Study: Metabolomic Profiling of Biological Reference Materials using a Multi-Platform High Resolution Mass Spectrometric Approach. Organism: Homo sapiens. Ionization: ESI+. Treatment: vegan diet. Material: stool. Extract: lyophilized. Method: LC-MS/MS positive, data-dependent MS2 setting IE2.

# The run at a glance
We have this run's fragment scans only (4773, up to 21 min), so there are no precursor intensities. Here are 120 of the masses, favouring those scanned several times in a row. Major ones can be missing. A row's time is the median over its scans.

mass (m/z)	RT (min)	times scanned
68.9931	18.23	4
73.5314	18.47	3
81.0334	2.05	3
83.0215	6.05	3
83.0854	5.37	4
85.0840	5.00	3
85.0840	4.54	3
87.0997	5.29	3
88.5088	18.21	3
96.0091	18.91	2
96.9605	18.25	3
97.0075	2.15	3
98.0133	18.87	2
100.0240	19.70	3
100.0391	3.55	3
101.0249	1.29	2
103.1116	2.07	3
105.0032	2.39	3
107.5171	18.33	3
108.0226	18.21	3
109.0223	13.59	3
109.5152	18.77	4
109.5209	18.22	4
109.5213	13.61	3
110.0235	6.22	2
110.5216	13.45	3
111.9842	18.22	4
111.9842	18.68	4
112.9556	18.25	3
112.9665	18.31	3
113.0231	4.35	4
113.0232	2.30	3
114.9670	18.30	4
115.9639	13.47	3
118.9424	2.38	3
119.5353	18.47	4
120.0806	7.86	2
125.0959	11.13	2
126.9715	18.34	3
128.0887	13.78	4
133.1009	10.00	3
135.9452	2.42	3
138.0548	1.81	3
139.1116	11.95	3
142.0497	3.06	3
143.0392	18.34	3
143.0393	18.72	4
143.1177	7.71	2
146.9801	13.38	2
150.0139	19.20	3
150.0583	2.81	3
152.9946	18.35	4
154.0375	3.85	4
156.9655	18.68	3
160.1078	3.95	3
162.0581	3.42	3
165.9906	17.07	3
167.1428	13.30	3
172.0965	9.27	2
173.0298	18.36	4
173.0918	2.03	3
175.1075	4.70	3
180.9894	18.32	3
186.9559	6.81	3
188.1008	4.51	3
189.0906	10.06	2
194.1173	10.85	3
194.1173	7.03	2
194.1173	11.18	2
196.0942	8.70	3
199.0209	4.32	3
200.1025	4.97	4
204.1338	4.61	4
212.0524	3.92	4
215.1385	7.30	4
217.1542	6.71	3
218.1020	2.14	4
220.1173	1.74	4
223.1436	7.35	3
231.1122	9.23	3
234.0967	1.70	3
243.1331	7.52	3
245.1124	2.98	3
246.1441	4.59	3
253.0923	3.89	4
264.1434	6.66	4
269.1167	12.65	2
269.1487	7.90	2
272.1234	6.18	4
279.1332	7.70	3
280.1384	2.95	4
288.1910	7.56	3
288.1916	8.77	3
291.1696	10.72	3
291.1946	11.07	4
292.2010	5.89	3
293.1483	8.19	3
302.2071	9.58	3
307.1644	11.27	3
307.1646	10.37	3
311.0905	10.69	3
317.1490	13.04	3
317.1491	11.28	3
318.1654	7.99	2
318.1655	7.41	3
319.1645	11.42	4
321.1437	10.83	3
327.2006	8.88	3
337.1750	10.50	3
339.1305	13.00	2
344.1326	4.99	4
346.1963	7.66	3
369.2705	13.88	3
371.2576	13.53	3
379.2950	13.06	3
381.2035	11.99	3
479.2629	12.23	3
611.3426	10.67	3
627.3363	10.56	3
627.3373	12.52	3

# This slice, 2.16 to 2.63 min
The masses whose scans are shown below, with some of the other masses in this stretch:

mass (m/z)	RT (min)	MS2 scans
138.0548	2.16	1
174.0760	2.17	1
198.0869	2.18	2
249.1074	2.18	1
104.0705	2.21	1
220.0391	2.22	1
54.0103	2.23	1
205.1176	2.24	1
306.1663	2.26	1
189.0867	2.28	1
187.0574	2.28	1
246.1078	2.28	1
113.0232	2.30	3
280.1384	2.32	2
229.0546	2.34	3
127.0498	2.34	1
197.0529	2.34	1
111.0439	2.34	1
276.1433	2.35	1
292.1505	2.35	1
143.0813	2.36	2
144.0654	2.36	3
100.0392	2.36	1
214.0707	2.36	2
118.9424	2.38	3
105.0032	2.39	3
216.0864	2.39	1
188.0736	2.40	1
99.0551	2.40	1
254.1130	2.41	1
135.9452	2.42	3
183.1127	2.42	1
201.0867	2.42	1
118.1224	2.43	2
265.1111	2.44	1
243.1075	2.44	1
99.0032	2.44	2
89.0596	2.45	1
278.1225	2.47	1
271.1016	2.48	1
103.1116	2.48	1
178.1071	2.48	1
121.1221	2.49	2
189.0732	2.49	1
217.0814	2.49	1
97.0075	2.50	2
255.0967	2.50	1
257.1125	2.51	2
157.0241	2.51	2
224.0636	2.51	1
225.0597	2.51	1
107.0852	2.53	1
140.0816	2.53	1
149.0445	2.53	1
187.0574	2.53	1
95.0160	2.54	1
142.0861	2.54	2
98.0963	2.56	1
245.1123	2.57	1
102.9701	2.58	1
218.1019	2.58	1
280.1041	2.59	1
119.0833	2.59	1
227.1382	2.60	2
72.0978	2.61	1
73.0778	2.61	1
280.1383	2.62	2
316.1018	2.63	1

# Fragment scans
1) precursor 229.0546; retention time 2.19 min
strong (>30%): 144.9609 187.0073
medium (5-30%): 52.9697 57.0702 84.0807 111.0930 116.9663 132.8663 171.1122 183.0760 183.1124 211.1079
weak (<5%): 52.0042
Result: Mass differences fit C3H6 to 187.0073. Fragments with one fitting formula: 57.0702 C4H9+. Formula candidates: C12H15Cl2+ 0.09. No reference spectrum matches.

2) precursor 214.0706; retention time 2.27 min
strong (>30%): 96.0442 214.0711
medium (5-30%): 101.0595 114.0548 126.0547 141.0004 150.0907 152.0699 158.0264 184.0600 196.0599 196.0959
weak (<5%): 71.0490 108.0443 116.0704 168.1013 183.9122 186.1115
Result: Composition C9H12NO5+; not identified further. (p = 1.00).
Peak assignments: 214.0711 C9H12NO5+ precursor; 196.0599 C9H10NO4+ (H2O lost); 184.0600 C8H10NO4+ (CH2O lost); 152.0699 C8H10NO2+ (CH2O3 lost); 126.0547 C6H8NO2+ (C3H4O3 lost); 116.0704 C5H10NO2+ (C4H2O3 lost); 114.0548 C5H8NO2+; 108.0443 C6H6NO+; 101.0595 C5H9O2+; 96.0442 C5H6NO+; 71.0490 C4H7O+

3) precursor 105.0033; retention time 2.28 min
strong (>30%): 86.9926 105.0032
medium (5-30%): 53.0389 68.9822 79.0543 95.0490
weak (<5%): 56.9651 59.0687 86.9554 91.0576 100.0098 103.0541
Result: Mass differences fit H2O to 86.9926, 2 H2O to 68.9822. Formula: undetermined. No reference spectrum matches.

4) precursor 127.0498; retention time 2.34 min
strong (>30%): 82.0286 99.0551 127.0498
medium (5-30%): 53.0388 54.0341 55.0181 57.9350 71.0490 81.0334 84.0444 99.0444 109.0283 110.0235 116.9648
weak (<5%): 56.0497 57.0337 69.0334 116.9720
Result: Ion C5H7N2O2+, likely [M+H]+ of C5H6N2O2; structure open. (p = 0.83).
Peak assignments: 127.0498 C5H7N2O2+ precursor; 110.0235 C5H4NO2+ (NH3 lost); 99.0551 C4H7N2O+ (CO lost); 84.0444 C4H6NO+ (HNCO lost); 82.0286 C4H4NO+ (CH3NO lost); 71.0490 C4H7O+ (CN2O lost); 69.0334 C4H5O+ (CH2N2O lost); 57.0337 C3H5O+ (C2H2N2O lost); 56.0497 C3H6N+ (C2HNO2 lost); 55.0181 C3H3O+ (C2H4N2O lost); 54.0341 C3H4N+ (C2H3NO2 lost); 53.0388 C4H5+ (CH2N2O2 lost)

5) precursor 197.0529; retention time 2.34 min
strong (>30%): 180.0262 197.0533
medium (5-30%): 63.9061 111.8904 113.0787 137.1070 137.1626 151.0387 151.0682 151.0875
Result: Composition C6H10N2NaO4+; not identified further. This scan alone may not settle the call.

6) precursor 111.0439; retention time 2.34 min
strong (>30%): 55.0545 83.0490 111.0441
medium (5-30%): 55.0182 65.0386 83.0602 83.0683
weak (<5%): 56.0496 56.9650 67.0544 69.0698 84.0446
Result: Composition C6H7O2+; not identified further. (p = 1.00).
Peak assignments: 111.0441 C6H7O2+ precursor; 83.0490 C5H7O+ (CO lost); 67.0544 C5H7+ (CO2 lost); 65.0386 C5H5+ (CH2O2 lost); 55.0545 C4H7+ (C2O2 lost); 55.0182 C3H3O+ (C3H4O lost)
Ranked candidates for C6H6O2 [M+H]+: 22% Resorcinol, Oc1cccc(O)c1; 5% Hydroquinone, Oc1ccc(O)cc1; 73% not listed

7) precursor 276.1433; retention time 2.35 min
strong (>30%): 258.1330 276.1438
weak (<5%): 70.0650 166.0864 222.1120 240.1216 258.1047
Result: Ion formula probably C12H22NO6+. (p = 0.80).
Peak assignments: 276.1438 C12H22NO6+ precursor; 258.1330 C12H20NO5+ (H2O lost); 222.1120 C12H16NO3+ (3 H2O lost); 166.0864 C9H12NO2+; 70.0650 C4H8N+

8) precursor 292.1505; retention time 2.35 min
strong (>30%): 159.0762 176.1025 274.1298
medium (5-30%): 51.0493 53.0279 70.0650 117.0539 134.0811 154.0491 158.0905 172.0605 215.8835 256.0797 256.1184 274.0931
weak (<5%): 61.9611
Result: Fragments with one fitting formula: 172.0605 C7H10NO4+, 159.0762 C6H11N2O3+, 134.0811 C5H12NO3+, 117.0539 C5H9O3+, 70.0650 C4H8N+. Formula: undetermined. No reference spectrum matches.

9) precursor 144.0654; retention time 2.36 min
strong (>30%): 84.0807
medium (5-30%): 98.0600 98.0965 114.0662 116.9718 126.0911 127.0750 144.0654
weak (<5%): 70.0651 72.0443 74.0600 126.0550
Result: Composition C6H10NO3+; not identified further. (p = 0.99).
Peak assignments: 144.0654 C6H10NO3+ precursor; 126.0550 C6H8NO2+ (H2O lost); 98.0600 C5H8NO+ (CH2O2 lost); 74.0600 C3H8NO+ (C3H2O2 lost); 72.0443 C3H6NO+ (C3H4O2 lost); 70.0651 C4H8N+ (C2H2O3 lost)

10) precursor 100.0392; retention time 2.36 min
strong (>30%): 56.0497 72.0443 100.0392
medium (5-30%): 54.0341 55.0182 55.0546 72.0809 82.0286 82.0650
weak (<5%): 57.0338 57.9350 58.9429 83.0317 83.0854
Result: Ion C4H6NO2+, likely [M+H]+ of C4H5NO2; structure open. (p = 0.94).
Peak assignments: 100.0392 C4H6NO2+ precursor; 82.0286 C4H4NO+ (H2O lost); 72.0443 C3H6NO+ (CO lost); 57.0338 C3H5O+ (HNCO lost); 56.0497 C3H6N+ (CO2 lost); 55.0182 C3H3O+ (CH3NO lost); 54.0341 C3H4N+ (CH2O2 lost)
Ranked candidates for C4H5NO2 [M+H]+: 33% Succinimide, O=C1CCC(=O)N1; 12% 5-iminooxolan-2-one, N=C1CCC(=O)O1; 55% not listed

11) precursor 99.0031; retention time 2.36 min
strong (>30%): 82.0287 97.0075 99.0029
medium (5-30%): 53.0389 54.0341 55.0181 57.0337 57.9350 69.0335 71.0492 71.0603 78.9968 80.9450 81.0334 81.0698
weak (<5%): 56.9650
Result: Formula: undetermined. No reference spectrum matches.

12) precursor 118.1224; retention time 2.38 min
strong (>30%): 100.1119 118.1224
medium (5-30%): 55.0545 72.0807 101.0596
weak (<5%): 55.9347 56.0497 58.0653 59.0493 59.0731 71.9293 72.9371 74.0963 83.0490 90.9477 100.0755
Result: [M+H]+ of C6H15NO; best candidate, uncertain: N,N-Diethylethanolamine, CCN(CC)CCO. (p = 0.53). Class: Organonitrogen compounds.
Peak assignments: 118.1224 C6H16NO+ precursor; 100.1119 C6H14N+ (H2O lost); 74.0963 C4H12N+ (C2H4O lost); 72.0807 C4H10N+ (C2H6O lost); 59.0493 C3H7O+ (C3H9N lost); 58.0653 C3H8N+ (C3H8O lost); 56.0497 C3H6N+; 55.0545 C4H7+
Ranked candidates for C6H15NO [M+H]+: 53% N,N-Diethylethanolamine, CCN(CC)CCO; 47% not listed

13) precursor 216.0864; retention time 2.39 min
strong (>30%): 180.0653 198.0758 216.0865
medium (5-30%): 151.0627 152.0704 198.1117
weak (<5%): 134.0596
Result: Ion C9H14NO5+, likely [M+H]+ of C9H13NO5; structure open. (p = 0.88).
Peak assignments: 216.0865 C9H14NO5+ precursor; 198.0758 C9H12NO4+ (H2O lost); 180.0653 C9H10NO3+ (2 H2O lost); 152.0704 C8H10NO2+ (CH2O2 + H2O lost); 134.0596 C8H8NO+
Ranked candidates for C9H13NO5 [M+H]+: 13% 2,4,5,6-tetrakis(hydroxymethyl)pyridin-3-ol, OCc1nc(CO)c(CO)c(CO)c1O; 9% OCc1cnc(CO)c(O)c1C(O)CO (in silico); 5% Cc1ncc(CO)c(C(O)C(O)O)c1O (in silico); 73% not listed

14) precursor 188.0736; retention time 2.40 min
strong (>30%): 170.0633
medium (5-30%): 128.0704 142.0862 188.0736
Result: Composition C8H14NO2S+; not identified further. (p = 1.00). Class: Azoles.
Peak assignments: 188.0736 C8H14NO2S+ precursor; 170.0633 C8H12NOS+ (H2O lost); 142.0862 C7H12NO2+ (CH2S lost); 128.0704 C6H10NO2+ (C2H4S lost)

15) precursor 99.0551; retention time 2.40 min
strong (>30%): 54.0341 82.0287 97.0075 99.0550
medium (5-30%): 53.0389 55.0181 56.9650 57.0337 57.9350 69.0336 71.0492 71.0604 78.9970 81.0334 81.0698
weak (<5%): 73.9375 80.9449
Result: Composition C4H7N2O+; not identified further.

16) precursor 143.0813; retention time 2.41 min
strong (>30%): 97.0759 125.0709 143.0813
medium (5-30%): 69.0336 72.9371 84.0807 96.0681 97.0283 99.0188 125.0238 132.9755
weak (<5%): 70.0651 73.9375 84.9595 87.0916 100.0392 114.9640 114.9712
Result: Ion C6H11N2O2+, likely [M+H]+ of C6H10N2O2; structure open. (p = 0.83).
Peak assignments: 143.0813 C6H11N2O2+ precursor; 125.0709 C6H9N2O+ (H2O lost); 100.0392 C4H6NO2+ (C2H5N lost); 99.0188 C3H3N2O2+ (C3H8 lost); 97.0759 C5H9N2+ (CH2O2 lost); 97.0283 C5H5O2+ (CH6N2 lost); 87.0916 C4H11N2+ (C2O2 lost); 84.0807 C5H10N+ (CHNO2 lost); 70.0651 C4H8N+ (C2H3NO2 lost); 69.0336 C4H5O+ (C2H6N2O lost)

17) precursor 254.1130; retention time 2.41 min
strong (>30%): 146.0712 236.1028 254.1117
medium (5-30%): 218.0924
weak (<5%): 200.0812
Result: Ion C11H16N3O4+, likely [M+H]+ of C11H15N3O4; structure open. (p = 0.90).
Peak assignments: 254.1117 C11H16N3O4+ precursor; 236.1028 C11H14N3O3+ (H2O lost); 218.0924 C11H12N3O2+ (2 H2O lost); 200.0812 C11H10N3O+ (3 H2O lost); 146.0712 C8H8N3+
Ranked candidates for C11H15N3O4 [M+H]+: 16% 6-(pyridin-2-yldiazenyl)hex-5-ene-1,2,3,4-tetrol, OCC(O)C(O)C(O)C=CN=Nc1ccccn1; 3% OCC(O)C(O)C(O)c1cnc(-c2ccc[nH]2)[nH]1 (in silico); 81% not listed

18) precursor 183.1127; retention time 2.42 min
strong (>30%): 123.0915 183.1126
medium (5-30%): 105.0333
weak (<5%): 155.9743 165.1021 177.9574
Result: Ion C9H15N2O2+, likely [M+H]+ of C9H14N2O2; structure open. (p = 0.88). Class: Azoles.
Peak assignments: 183.1126 C9H15N2O2+ precursor; 165.1021 C9H13N2O+ (H2O lost); 123.0915 C7H11N2+ (C2H4O2 lost); 105.0333 C7H5O+

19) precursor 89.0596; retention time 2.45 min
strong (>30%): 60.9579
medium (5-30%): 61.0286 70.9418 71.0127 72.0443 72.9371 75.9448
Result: Composition C4H9O2+; not identified further. This scan alone may not settle the call.

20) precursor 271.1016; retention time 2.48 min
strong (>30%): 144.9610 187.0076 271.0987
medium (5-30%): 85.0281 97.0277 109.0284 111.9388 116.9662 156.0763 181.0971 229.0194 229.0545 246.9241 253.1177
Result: Mass differences fit C3H6 to 229.0545. Fragments with one fitting formula: 156.0763 C6H10N3O2+, 109.0284 C6H5O2+. Formula: undetermined. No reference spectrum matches.

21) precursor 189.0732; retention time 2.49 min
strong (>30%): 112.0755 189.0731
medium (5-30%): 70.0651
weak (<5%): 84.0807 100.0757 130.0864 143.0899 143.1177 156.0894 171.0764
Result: Fragments with one fitting formula: 112.0755 C6H10NO+, 84.0807 C5H10N+, 70.0651 C4H8N+. Possible markers: 70.0651 (proline immonium). Formula: undetermined. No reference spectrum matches.

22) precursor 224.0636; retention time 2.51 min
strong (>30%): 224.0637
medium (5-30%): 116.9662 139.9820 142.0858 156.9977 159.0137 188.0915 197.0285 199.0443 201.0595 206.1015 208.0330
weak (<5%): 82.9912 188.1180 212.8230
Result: Composition C7H11N3NaO4+; not identified further. Another ion of the same compound would help confirm this.

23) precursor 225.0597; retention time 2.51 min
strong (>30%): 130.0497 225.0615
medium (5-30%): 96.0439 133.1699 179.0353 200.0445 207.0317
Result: Fragments with one fitting formula: 130.0497 C5H8NO3+, 96.0439 C5H6NO+. Formula: undetermined. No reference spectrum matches.

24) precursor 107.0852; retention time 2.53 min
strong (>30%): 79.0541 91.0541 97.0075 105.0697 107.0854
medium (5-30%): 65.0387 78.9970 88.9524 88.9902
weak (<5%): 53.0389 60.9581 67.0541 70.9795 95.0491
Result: Composition C8H11+; not identified further. (p = 1.00).
Peak assignments: 107.0854 C8H11+ precursor; 91.0541 C7H7+ (CH4 lost); 79.0541 C6H7+ (C2H4 lost); 67.0541 C5H7+ (C3H4 lost); 65.0387 C5H5+ (C3H6 lost); 53.0389 C4H5+ (C4H6 lost)
Ranked candidates for C8H12O [M+H-H2O]+: 7% 2,5-dimethylcyclohexa-2,4-dien-1-ol, CC1=CC=C(C)C(O)C1; 6% 1,5-dimethylcyclohexa-2,4-dien-1-ol, CC1=CC=CC(C)(O)C1; 5% 1,4-dimethylcyclohexa-2,4-dien-1-ol, CC1=CCC(C)(O)C=C1; 82% not listed

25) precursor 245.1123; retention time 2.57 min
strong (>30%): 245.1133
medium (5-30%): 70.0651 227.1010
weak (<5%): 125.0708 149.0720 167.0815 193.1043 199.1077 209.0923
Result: Ion formula probably C10H17N2O5+. (p = 0.71).
Peak assignments: 245.1133 C10H17N2O5+ precursor; 209.0923 C10H13N2O3+ (2 H2O lost); 199.1077 C9H15N2O3+ (CH2O2 lost); 167.0815 C8H11N2O2+ (C2H6O3 lost); 125.0708 C6H9N2O+; 70.0651 C4H8N+

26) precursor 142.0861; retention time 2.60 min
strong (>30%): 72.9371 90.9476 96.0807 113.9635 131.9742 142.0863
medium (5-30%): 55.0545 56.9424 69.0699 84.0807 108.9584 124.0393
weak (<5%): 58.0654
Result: Ion formula probably C7H12NO2+.

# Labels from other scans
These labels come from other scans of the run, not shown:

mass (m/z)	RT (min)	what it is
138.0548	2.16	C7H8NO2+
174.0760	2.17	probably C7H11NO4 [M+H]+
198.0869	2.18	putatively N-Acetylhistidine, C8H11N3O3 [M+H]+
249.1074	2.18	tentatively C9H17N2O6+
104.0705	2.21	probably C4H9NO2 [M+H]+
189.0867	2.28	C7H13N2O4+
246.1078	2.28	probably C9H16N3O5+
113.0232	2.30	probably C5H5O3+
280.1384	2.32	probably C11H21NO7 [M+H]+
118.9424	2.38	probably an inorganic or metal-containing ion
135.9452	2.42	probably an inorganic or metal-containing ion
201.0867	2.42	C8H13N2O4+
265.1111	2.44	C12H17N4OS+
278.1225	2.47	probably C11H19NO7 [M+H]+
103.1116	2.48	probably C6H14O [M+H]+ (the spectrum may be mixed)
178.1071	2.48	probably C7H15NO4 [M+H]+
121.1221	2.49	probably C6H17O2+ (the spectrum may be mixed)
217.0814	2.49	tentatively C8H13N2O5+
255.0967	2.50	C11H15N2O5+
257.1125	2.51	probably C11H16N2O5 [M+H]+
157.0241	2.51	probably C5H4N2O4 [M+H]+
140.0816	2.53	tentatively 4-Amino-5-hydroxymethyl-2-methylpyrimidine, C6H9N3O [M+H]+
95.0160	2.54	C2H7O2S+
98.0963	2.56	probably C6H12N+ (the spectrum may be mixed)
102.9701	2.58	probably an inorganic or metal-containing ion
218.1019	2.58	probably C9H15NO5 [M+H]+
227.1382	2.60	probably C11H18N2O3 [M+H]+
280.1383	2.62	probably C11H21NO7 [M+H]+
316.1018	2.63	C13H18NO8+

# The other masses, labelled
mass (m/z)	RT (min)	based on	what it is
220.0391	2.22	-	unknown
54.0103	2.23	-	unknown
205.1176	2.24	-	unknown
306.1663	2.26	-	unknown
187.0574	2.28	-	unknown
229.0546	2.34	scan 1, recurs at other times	unknown (perhaps background, or a peak's tail)
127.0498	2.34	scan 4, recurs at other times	probably C5H6N2O2 [M+H]+ (perhaps background, or a peak's tail)
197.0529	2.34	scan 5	probably C6H10N2NaO4+
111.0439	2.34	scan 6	C6H7O2+
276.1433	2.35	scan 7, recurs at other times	tentatively C12H22NO6+ (perhaps background, or a peak's tail)
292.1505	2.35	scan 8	unknown
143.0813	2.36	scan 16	probably C6H10N2O2 [M+H]+
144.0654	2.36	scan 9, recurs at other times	C6H10NO3+ (perhaps background, or a peak's tail)
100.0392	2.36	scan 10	probably C4H5NO2 [M+H]+
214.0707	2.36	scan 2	C9H12NO5+
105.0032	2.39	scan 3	unknown
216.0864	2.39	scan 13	probably C9H13NO5 [M+H]+
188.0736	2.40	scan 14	C8H14NO2S+
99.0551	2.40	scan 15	probably C4H7N2O+
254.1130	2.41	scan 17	probably C11H15N3O4 [M+H]+
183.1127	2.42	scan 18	probably C9H14N2O2 [M+H]+
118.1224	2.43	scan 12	tentatively N,N-Diethylethanolamine, C6H15NO [M+H]+, usually a lab contaminant
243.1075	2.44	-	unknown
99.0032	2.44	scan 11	unknown
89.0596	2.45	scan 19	probably C4H9O2+
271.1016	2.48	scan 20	unknown
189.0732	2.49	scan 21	unknown
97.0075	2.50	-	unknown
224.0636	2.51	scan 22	probably C7H11N3NaO4+
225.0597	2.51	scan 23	unknown
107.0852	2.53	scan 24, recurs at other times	C8H11+ (perhaps background, or a peak's tail)
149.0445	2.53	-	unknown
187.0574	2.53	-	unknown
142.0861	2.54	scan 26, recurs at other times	tentatively C7H12NO2+ (perhaps background, or a peak's tail)
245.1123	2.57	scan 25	tentatively C10H17N2O5+
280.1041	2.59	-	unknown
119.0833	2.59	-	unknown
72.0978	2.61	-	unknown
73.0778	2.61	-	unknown